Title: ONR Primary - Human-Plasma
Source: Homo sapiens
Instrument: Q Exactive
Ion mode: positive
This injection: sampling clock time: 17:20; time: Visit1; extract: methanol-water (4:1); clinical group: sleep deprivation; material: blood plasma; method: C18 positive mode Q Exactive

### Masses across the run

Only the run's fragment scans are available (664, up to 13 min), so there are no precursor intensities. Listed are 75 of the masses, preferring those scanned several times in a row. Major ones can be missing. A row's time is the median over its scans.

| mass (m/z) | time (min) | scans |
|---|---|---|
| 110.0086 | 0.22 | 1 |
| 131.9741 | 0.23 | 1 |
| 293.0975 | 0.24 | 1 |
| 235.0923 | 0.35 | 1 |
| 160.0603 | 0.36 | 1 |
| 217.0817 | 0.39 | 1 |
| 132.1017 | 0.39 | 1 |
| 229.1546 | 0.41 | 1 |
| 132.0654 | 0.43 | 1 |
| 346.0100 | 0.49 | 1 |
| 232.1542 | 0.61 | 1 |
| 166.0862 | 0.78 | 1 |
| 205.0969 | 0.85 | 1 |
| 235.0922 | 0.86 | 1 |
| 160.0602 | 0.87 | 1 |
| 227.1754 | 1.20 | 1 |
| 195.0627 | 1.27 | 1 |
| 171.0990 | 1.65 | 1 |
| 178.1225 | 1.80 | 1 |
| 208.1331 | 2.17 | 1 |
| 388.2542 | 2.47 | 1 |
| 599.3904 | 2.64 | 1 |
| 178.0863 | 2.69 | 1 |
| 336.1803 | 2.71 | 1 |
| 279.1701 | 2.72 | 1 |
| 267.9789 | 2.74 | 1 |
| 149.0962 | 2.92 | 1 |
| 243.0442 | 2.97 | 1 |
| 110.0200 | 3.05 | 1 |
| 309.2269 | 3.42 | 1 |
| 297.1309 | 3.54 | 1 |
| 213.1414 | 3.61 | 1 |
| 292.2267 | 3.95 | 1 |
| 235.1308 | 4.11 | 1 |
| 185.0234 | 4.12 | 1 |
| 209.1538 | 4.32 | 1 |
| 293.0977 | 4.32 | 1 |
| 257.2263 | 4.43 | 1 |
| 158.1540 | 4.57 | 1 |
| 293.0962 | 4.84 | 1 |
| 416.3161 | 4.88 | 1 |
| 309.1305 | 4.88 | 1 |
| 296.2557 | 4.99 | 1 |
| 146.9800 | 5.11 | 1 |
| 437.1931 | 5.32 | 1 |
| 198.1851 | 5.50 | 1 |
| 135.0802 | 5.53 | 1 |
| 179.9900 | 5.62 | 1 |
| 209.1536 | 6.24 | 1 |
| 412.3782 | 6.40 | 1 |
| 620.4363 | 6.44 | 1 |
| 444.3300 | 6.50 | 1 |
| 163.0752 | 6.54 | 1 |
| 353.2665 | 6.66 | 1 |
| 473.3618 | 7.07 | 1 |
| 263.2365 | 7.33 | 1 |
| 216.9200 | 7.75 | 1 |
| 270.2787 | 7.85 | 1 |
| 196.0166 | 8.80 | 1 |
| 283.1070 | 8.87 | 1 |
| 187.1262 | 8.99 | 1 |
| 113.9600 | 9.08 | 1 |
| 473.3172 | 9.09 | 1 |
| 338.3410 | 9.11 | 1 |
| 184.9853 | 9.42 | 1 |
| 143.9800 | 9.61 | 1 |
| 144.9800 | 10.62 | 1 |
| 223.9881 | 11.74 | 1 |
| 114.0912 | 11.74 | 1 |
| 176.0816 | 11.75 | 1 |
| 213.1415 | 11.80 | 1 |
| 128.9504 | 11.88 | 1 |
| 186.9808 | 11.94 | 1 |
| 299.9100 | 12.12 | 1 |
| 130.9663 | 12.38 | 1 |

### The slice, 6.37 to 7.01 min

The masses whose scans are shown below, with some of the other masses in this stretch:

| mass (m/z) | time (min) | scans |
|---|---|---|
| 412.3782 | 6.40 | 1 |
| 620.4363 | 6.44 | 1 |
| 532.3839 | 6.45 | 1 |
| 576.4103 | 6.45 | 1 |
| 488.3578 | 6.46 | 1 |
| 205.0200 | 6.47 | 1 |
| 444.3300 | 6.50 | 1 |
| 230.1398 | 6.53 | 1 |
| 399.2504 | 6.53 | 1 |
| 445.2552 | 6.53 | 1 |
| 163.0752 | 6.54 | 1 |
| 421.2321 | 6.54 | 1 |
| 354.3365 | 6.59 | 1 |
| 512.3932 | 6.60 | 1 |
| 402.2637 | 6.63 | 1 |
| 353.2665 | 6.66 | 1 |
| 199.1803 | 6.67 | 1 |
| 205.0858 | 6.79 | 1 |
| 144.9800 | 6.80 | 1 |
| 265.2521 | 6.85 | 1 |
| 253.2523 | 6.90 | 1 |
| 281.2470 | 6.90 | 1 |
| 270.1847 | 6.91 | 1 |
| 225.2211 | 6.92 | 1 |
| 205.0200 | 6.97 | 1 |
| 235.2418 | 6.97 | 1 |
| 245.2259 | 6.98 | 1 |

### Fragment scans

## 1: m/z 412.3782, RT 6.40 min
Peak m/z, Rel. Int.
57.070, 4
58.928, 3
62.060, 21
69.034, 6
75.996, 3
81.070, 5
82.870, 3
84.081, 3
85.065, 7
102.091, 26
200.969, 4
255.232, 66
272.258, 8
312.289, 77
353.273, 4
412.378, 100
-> C25H50NO3+; most likely C25H49NO3 as [M+H]+. No structure assigned. Confidence 0.88. Likely class: Fatty Acyls.
Assigned peaks:
m/z 57.070 C4H9+
m/z 62.060 C2H8NO+
m/z 69.034 C4H5O+
m/z 81.070 C6H9+
m/z 84.081 C5H10N+
m/z 85.065 C5H9O+
m/z 102.091 C5H12NO+
m/z 255.232 C16H31O2+ loss of C9H19NO
m/z 272.258 C16H34NO2+ loss of C9H16O
m/z 312.289 C19H38NO2+ loss of C6H12O
m/z 412.378 C25H50NO3+ precursor
Chance of each structure for C25H49NO3 [M+H]+:
0.18 CCCCCCCCCCCCCC(=O)OCCN1C(C)(C)CC(O)CC1(C)C (in silico)
0.82 not listed

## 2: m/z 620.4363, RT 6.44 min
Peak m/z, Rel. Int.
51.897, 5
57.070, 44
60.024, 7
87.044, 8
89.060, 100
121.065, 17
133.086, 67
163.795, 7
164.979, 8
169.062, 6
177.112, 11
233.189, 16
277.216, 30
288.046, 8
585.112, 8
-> Level 3: related to the [M+NH4]+ ion of Nonoxynol-9, CCCCCCCCCc1ccc(OCCOCCOCCOCCOCCOCCOCCOCCOCCO)cc1, with -CH2 (-14.0157 Da). (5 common, 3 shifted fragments) Ion C32H62NO10+, neutral C32H58O10. The link is tentative.
Assigned peaks:
m/z 57.070 C4H9+
m/z 87.044 C4H7O2+
m/z 89.060 C4H9O2+
m/z 121.065 C8H9O+
m/z 133.086 C6H13O3+
m/z 177.112 C8H17O4+
m/z 233.189 C16H25O+
m/z 277.216 C18H29O2+

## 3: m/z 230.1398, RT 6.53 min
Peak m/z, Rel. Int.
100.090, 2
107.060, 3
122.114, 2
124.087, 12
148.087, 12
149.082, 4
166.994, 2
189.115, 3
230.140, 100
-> Ion formula C12H16N5+; adduct and structure open. Confidence 1.00. Likely class: Diazines.
Assigned peaks:
m/z 107.060 C6H7N2+ loss of C6H9N3
m/z 124.087 C6H10N3+ loss of C6H6N2
m/z 148.087 C8H10N3+ loss of C4H6N2
m/z 149.082 C7H9N4+ loss of C5H7N
m/z 230.140 C12H16N5+ precursor

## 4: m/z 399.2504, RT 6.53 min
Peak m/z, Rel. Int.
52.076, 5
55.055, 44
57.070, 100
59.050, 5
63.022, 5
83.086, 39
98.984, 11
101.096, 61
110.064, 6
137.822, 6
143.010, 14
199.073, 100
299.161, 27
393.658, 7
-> Best structure, with high confidence: Tri(butoxyethyl)phosphate, CCCCOCCOP(=O)(OCCOCCCC)OCCOCCCC (C18H39O7P, [M+H]+). Confidence 0.97.
Assigned peaks:
m/z 55.055 C4H7+
m/z 57.070 C4H9+ (piece *CCCC)
m/z 59.050 C3H7O+
m/z 83.086 C6H11+
m/z 98.984 H4O4P+
m/z 101.096 C6H13O+ (piece *CCOCCCC)
m/z 143.010 C2H8O5P+
m/z 199.073 C6H16O5P+
m/z 299.161 C12H28O6P+ (piece *OP(=O)(OCCOCCCC)OCCOCCCC)
Chance of each structure for C18H39O7P [M+H]+:
0.97 Tri(butoxyethyl)phosphate, CCCCOCCOP(=O)(OCCOCCCC)OCCOCCCC
0.03 not listed

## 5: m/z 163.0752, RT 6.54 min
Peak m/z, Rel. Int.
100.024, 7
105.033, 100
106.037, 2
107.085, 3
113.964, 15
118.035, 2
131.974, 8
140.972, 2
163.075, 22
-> Ion formula C10H11O2+; adduct and structure open. Confidence 0.92.
Assigned peaks:
m/z 105.033 C7H5O+ loss of C3H6O
m/z 163.075 C10H11O2+ precursor

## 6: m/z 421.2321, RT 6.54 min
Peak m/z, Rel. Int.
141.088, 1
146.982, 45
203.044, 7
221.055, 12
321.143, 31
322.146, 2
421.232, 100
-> Appears at about the same time as scan 4, and the two masses fit one molecule, C18H39O7P, as [M+H]+ there and [M+Na]+ here. So this ion is probably C18H39NaO7P+.
Assigned peaks:
m/z 146.982 C2H5NaO4P+
m/z 203.044 C6H13NaO4P+
m/z 221.055 C6H15NaO5P+
m/z 321.143 C12H27NaO6P+ loss of C6H12O
m/z 421.232 C18H39NaO7P+ precursor
Chance of each structure for C18H39O7P [M+Na]+:
0.17 Tri(butoxyethyl)phosphate, CCCCOCCOP(=O)(OCCOCCCC)OCCOCCCC
0.83 not listed

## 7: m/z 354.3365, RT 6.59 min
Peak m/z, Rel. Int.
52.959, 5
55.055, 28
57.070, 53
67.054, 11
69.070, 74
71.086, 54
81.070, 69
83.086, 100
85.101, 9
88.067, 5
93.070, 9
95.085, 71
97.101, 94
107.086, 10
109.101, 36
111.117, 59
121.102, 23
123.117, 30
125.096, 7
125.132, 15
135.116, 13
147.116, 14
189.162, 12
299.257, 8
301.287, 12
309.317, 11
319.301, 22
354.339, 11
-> Ion formula C22H44NO2+; adduct and structure open. Confidence 1.00.
Assigned peaks:
m/z 55.055 C4H7+
m/z 57.070 C4H9+
m/z 67.054 C5H7+
m/z 69.070 C5H9+
m/z 71.086 C5H11+
m/z 81.070 C6H9+
m/z 83.086 C6H11+
m/z 85.101 C6H13+
m/z 93.070 C7H9+
m/z 95.085 C7H11+
m/z 97.101 C7H13+
m/z 107.086 C8H11+
m/z 109.101 C8H13+
m/z 111.117 C8H15+
m/z 121.102 C9H13+
m/z 123.117 C9H15+
m/z 125.096 C8H13O+
m/z 125.132 C9H17+
m/z 135.116 C10H15+
m/z 147.116 C11H15+
m/z 354.339 C22H44NO2+ precursor

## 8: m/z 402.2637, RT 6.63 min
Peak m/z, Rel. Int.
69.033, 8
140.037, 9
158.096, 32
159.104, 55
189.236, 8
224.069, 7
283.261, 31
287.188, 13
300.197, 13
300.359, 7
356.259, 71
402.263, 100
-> C24H36NO4+; most likely C24H35NO4 as [M+H]+. No structure assigned. Confidence 0.83.
Assigned peaks:
m/z 69.033 C4H5O+
m/z 158.096 C11H12N+
m/z 159.104 C11H13N+•
m/z 287.188 C18H25NO2+•
m/z 300.197 C19H26NO2+ loss of C5H10O2
m/z 356.259 C23H34NO2+ loss of CH2O2
m/z 402.263 C24H36NO4+ precursor

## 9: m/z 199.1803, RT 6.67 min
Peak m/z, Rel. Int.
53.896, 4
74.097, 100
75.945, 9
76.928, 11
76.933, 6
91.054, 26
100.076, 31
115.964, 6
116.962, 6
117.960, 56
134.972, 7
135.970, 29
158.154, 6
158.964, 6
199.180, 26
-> C11H23N2O+; most likely C11H22N2O as [M+H]+. No structure assigned. Confidence 0.94.
Assigned peaks:
m/z 74.097 C4H12N+ loss of C7H11NO
m/z 91.054 C7H7+
m/z 100.076 C5H10NO+ loss of C6H13N
m/z 158.154 C9H20NO+ loss of C2H3N
m/z 199.180 C11H23N2O+ precursor
Chance of each structure for C11H22N2O [M+H]+:
0.38 3-cyclohexyl-1,1-diethylurea, CCN(CC)C(=O)NC1CCCCC1
0.62 not listed

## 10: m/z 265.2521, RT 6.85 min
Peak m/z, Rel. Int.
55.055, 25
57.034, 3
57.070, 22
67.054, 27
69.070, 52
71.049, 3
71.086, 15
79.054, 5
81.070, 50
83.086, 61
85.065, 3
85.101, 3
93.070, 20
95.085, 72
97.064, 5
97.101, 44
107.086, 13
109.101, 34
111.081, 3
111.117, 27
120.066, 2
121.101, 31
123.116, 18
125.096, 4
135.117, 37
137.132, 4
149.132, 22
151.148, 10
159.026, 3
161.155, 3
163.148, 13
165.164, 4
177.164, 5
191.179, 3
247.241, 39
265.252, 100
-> [M+H-H2O]+ of FA 18:1, C18H34O2; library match, given at the level the spectrum supports.
Assigned peaks:
m/z 55.055 C4H7+
m/z 57.034 C3H5O+
m/z 57.070 C4H9+
m/z 67.054 C5H7+ loss of C13H26O
m/z 69.070 C5H9+ loss of C13H24O
m/z 71.049 C4H7O+ loss of C14H26
m/z 71.086 C5H11+ loss of C13H22O
m/z 79.054 C6H7+ loss of C12H26O
m/z 81.070 C6H9+ loss of C12H24O
m/z 83.086 C6H11+ loss of C12H22O
m/z 85.065 C5H9O+ loss of C13H24
m/z 85.101 C6H13+ loss of C12H20O
m/z 93.070 C7H9+ loss of C11H24O
m/z 95.085 C7H11+ loss of C11H22O
m/z 97.064 C6H9O+ loss of C12H24
m/z 97.101 C7H13+ loss of C11H20O
m/z 107.086 C8H11+ loss of C10H22O
m/z 109.101 C8H13+ loss of C10H20O
m/z 111.081 C7H11O+ loss of C11H22
m/z 111.117 C8H15+ loss of C10H18O
m/z 121.101 C9H13+ loss of C9H20O
m/z 123.116 C9H15+ loss of C9H18O
m/z 125.096 C8H13O+ loss of C10H20
m/z 135.117 C10H15+ loss of C8H18O
m/z 137.132 C10H17+ loss of C8H16O
m/z 149.132 C11H17+ loss of C7H16O
m/z 151.148 C11H19+ loss of C7H14O
m/z 163.148 C12H19+ loss of C6H14O
m/z 165.164 C12H21+ loss of C6H12O
m/z 177.164 C13H21+ loss of C5H12O
m/z 191.179 C14H23+ loss of C4H10O
m/z 247.241 C18H31+ loss of H2O
m/z 265.252 C18H33O+ precursor

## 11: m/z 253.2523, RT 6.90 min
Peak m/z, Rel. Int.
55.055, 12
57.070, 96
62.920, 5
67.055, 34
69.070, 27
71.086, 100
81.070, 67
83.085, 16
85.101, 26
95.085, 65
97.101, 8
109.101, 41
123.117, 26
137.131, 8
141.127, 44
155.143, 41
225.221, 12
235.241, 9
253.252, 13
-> Ion formula C17H33O+; adduct and structure open. Confidence 1.00. Likely class: Fatty Acyls.
Assigned peaks:
m/z 55.055 C4H7+ loss of C13H26O
m/z 57.070 C4H9+ loss of C13H24O
m/z 67.055 C5H7+ loss of C12H26O
m/z 69.070 C5H9+ loss of C12H24O
m/z 71.086 C5H11+ loss of C12H22O
m/z 81.070 C6H9+ loss of C11H24O
m/z 83.085 C6H11+ loss of C11H22O
m/z 85.101 C6H13+ loss of C11H20O
m/z 95.085 C7H11+ loss of C10H22O
m/z 97.101 C7H13+ loss of C10H20O
m/z 109.101 C8H13+ loss of C9H20O
m/z 123.117 C9H15+ loss of C8H18O
m/z 141.127 C9H17O+ loss of C8H16
m/z 155.143 C10H19O+ loss of C7H14
m/z 225.221 C15H29O+ loss of C2H4
m/z 235.241 C17H31+ loss of H2O
m/z 253.252 C17H33O+ precursor

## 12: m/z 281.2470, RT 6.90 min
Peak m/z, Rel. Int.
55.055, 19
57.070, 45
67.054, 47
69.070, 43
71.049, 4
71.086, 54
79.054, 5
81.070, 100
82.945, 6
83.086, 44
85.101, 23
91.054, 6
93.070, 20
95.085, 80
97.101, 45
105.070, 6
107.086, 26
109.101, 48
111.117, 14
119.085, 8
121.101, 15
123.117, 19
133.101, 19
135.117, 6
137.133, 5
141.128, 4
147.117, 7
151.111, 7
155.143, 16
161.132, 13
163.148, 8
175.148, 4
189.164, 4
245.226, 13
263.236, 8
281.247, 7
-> Ion formula C18H33O2+; adduct and structure open. Confidence 1.00.
Assigned peaks:
m/z 55.055 C4H7+
m/z 57.070 C4H9+
m/z 67.054 C5H7+
m/z 69.070 C5H9+
m/z 71.049 C4H7O+
m/z 71.086 C5H11+
m/z 79.054 C6H7+
m/z 81.070 C6H9+
m/z 83.086 C6H11+ loss of C12H22O2
m/z 85.101 C6H13+ loss of C12H20O2
m/z 91.054 C7H7+
m/z 93.070 C7H9+ loss of C11H24O2
m/z 95.085 C7H11+ loss of C11H22O2
m/z 97.101 C7H13+ loss of C11H20O2
m/z 105.070 C8H9+
m/z 107.086 C8H11+ loss of C10H22O2
m/z 109.101 C8H13+ loss of C10H20O2
m/z 111.117 C8H15+ loss of C10H18O2
m/z 119.085 C9H11+
m/z 121.101 C9H13+ loss of C9H20O2
m/z 123.117 C9H15+ loss of C9H18O2
m/z 133.101 C10H13+
m/z 135.117 C10H15+ loss of C8H18O2
m/z 137.133 C10H17+ loss of C8H16O2
m/z 141.128 C9H17O+ loss of C9H16O
m/z 147.117 C11H15+
m/z 151.111 C10H15O+ loss of C8H18O
m/z 155.143 C10H19O+ loss of C8H14O
m/z 163.148 C12H19+ loss of C6H14O2
m/z 245.226 C18H29+ loss of 2 H2O
m/z 263.236 C18H31O+ loss of H2O
m/z 281.247 C18H33O2+ precursor

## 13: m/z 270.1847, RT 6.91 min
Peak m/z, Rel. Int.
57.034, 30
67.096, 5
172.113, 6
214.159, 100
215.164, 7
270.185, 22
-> C18H24NO+; most likely C18H23NO as [M+H]+. No structure assigned. Confidence 0.96.
Assigned peaks:
m/z 57.034 C3H5O+
m/z 214.159 C15H20N+ loss of C3H4O
m/z 270.185 C18H24NO+ precursor

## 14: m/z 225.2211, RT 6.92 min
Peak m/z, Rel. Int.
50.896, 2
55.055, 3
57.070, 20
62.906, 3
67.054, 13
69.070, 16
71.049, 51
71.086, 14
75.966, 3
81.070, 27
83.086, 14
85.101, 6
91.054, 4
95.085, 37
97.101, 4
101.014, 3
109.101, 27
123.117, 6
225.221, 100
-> Ion formula C15H29O+; adduct and structure open. Confidence 1.00.
Assigned peaks:
m/z 55.055 C4H7+ loss of C11H22O
m/z 57.070 C4H9+ loss of C11H20O
m/z 67.054 C5H7+ loss of C10H22O
m/z 69.070 C5H9+ loss of C10H20O
m/z 71.049 C4H7O+ loss of C11H22
m/z 71.086 C5H11+ loss of C10H18O
m/z 81.070 C6H9+ loss of C9H20O
m/z 83.086 C6H11+ loss of C9H18O
m/z 85.101 C6H13+ loss of C9H16O
m/z 95.085 C7H11+ loss of C8H18O
m/z 97.101 C7H13+ loss of C8H16O
m/z 109.101 C8H13+ loss of C7H16O
m/z 123.117 C9H15+ loss of C6H14O
m/z 225.221 C15H29O+ precursor

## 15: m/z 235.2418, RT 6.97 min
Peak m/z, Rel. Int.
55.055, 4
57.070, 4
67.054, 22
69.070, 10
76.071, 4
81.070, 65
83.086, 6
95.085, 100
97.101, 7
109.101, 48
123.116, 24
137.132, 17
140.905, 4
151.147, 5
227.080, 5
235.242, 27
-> Ion formula C17H31+; adduct and structure open. Confidence 1.00.
Assigned peaks:
m/z 55.055 C4H7+ loss of C13H24
m/z 67.054 C5H7+ loss of C12H24
m/z 69.070 C5H9+ loss of C12H22
m/z 81.070 C6H9+ loss of C11H22
m/z 83.086 C6H11+ loss of C11H20
m/z 95.085 C7H11+ loss of C10H20
m/z 97.101 C7H13+ loss of C10H18
m/z 109.101 C8H13+ loss of C9H18
m/z 123.116 C9H15+ loss of C8H16
m/z 137.132 C10H17+ loss of C7H14
m/z 151.147 C11H19+ loss of C6H12
m/z 235.242 C17H31+ precursor
Chance of each structure:
0.14 heptadeca-8,10-dien-7-ol, CCCCCCC=CC=CC(O)CCCCCC as [M+H-H2O]+
0.14 heptadeca-9,11-dien-8-ol, CCCCCC=CC=CC(O)CCCCCCC as [M+H-H2O]+
0.13 heptadeca-7,9-dien-6-ol, CCCCCCCC=CC=CC(O)CCCCC as [M+H-H2O]+
0.08 3Z,6Z,9Z-Heptadecatriene, CCC=CCC=CCC=CCCCCCCC as [M+H]+
0.51 not listed

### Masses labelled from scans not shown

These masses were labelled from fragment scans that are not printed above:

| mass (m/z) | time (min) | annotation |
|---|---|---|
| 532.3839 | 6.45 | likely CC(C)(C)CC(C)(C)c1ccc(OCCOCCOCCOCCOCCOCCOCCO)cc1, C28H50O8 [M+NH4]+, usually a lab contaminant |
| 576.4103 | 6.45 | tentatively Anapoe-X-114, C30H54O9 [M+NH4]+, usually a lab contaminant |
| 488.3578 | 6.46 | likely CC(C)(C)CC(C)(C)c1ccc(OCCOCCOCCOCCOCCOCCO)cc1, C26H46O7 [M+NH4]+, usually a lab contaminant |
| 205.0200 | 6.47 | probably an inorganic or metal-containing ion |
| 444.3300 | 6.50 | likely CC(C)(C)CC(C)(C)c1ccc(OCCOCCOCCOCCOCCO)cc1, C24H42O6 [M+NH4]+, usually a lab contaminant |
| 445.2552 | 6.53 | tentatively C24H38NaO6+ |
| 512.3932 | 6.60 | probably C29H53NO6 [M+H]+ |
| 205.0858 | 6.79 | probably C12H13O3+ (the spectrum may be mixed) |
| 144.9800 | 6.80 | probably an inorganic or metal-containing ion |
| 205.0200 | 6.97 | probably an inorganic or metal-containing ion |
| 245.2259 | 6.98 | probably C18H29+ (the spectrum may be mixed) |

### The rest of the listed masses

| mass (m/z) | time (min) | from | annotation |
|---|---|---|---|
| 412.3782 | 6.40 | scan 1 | probably C25H49NO3 [M+H]+ |
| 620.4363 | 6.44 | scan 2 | probably C32H58O10 [M+NH4]+, in a PEG-type series, so probably a contaminant |
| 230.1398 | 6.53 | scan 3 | C12H16N5+ |
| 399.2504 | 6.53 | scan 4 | Tri(butoxyethyl)phosphate, C18H39O7P [M+H]+, usually a lab contaminant |
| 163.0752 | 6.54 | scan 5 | C10H11O2+ |
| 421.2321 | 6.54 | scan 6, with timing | probably [M+Na]+ of the molecule that gives 399.2504 (Tri(butoxyethyl)phosphate), usually a lab contaminant |
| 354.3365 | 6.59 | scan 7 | C22H44NO2+ |
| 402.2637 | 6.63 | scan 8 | probably C24H35NO4 [M+H]+ |
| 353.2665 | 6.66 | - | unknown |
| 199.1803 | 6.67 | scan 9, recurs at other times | probably C11H22N2O [M+H]+ (perhaps background, or a peak's tail) |
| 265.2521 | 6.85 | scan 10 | putatively FA 18:1, C18H34O2 [M+H-H2O]+ |
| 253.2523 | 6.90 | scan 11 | C17H33O+ |
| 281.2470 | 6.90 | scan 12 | C18H33O2+ |
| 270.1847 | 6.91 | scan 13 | probably C18H23NO [M+H]+ |
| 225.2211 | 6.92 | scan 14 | C15H29O+ |
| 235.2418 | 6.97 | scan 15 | C17H31+ |

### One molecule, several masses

- At 6.53 min, 2 masses probably come from one molecule, Tri(butoxyethyl)phosphate (C18H39O7P), usually a lab contaminant: 399.2504 [M+H]+ and 421.2321 [M+Na]+.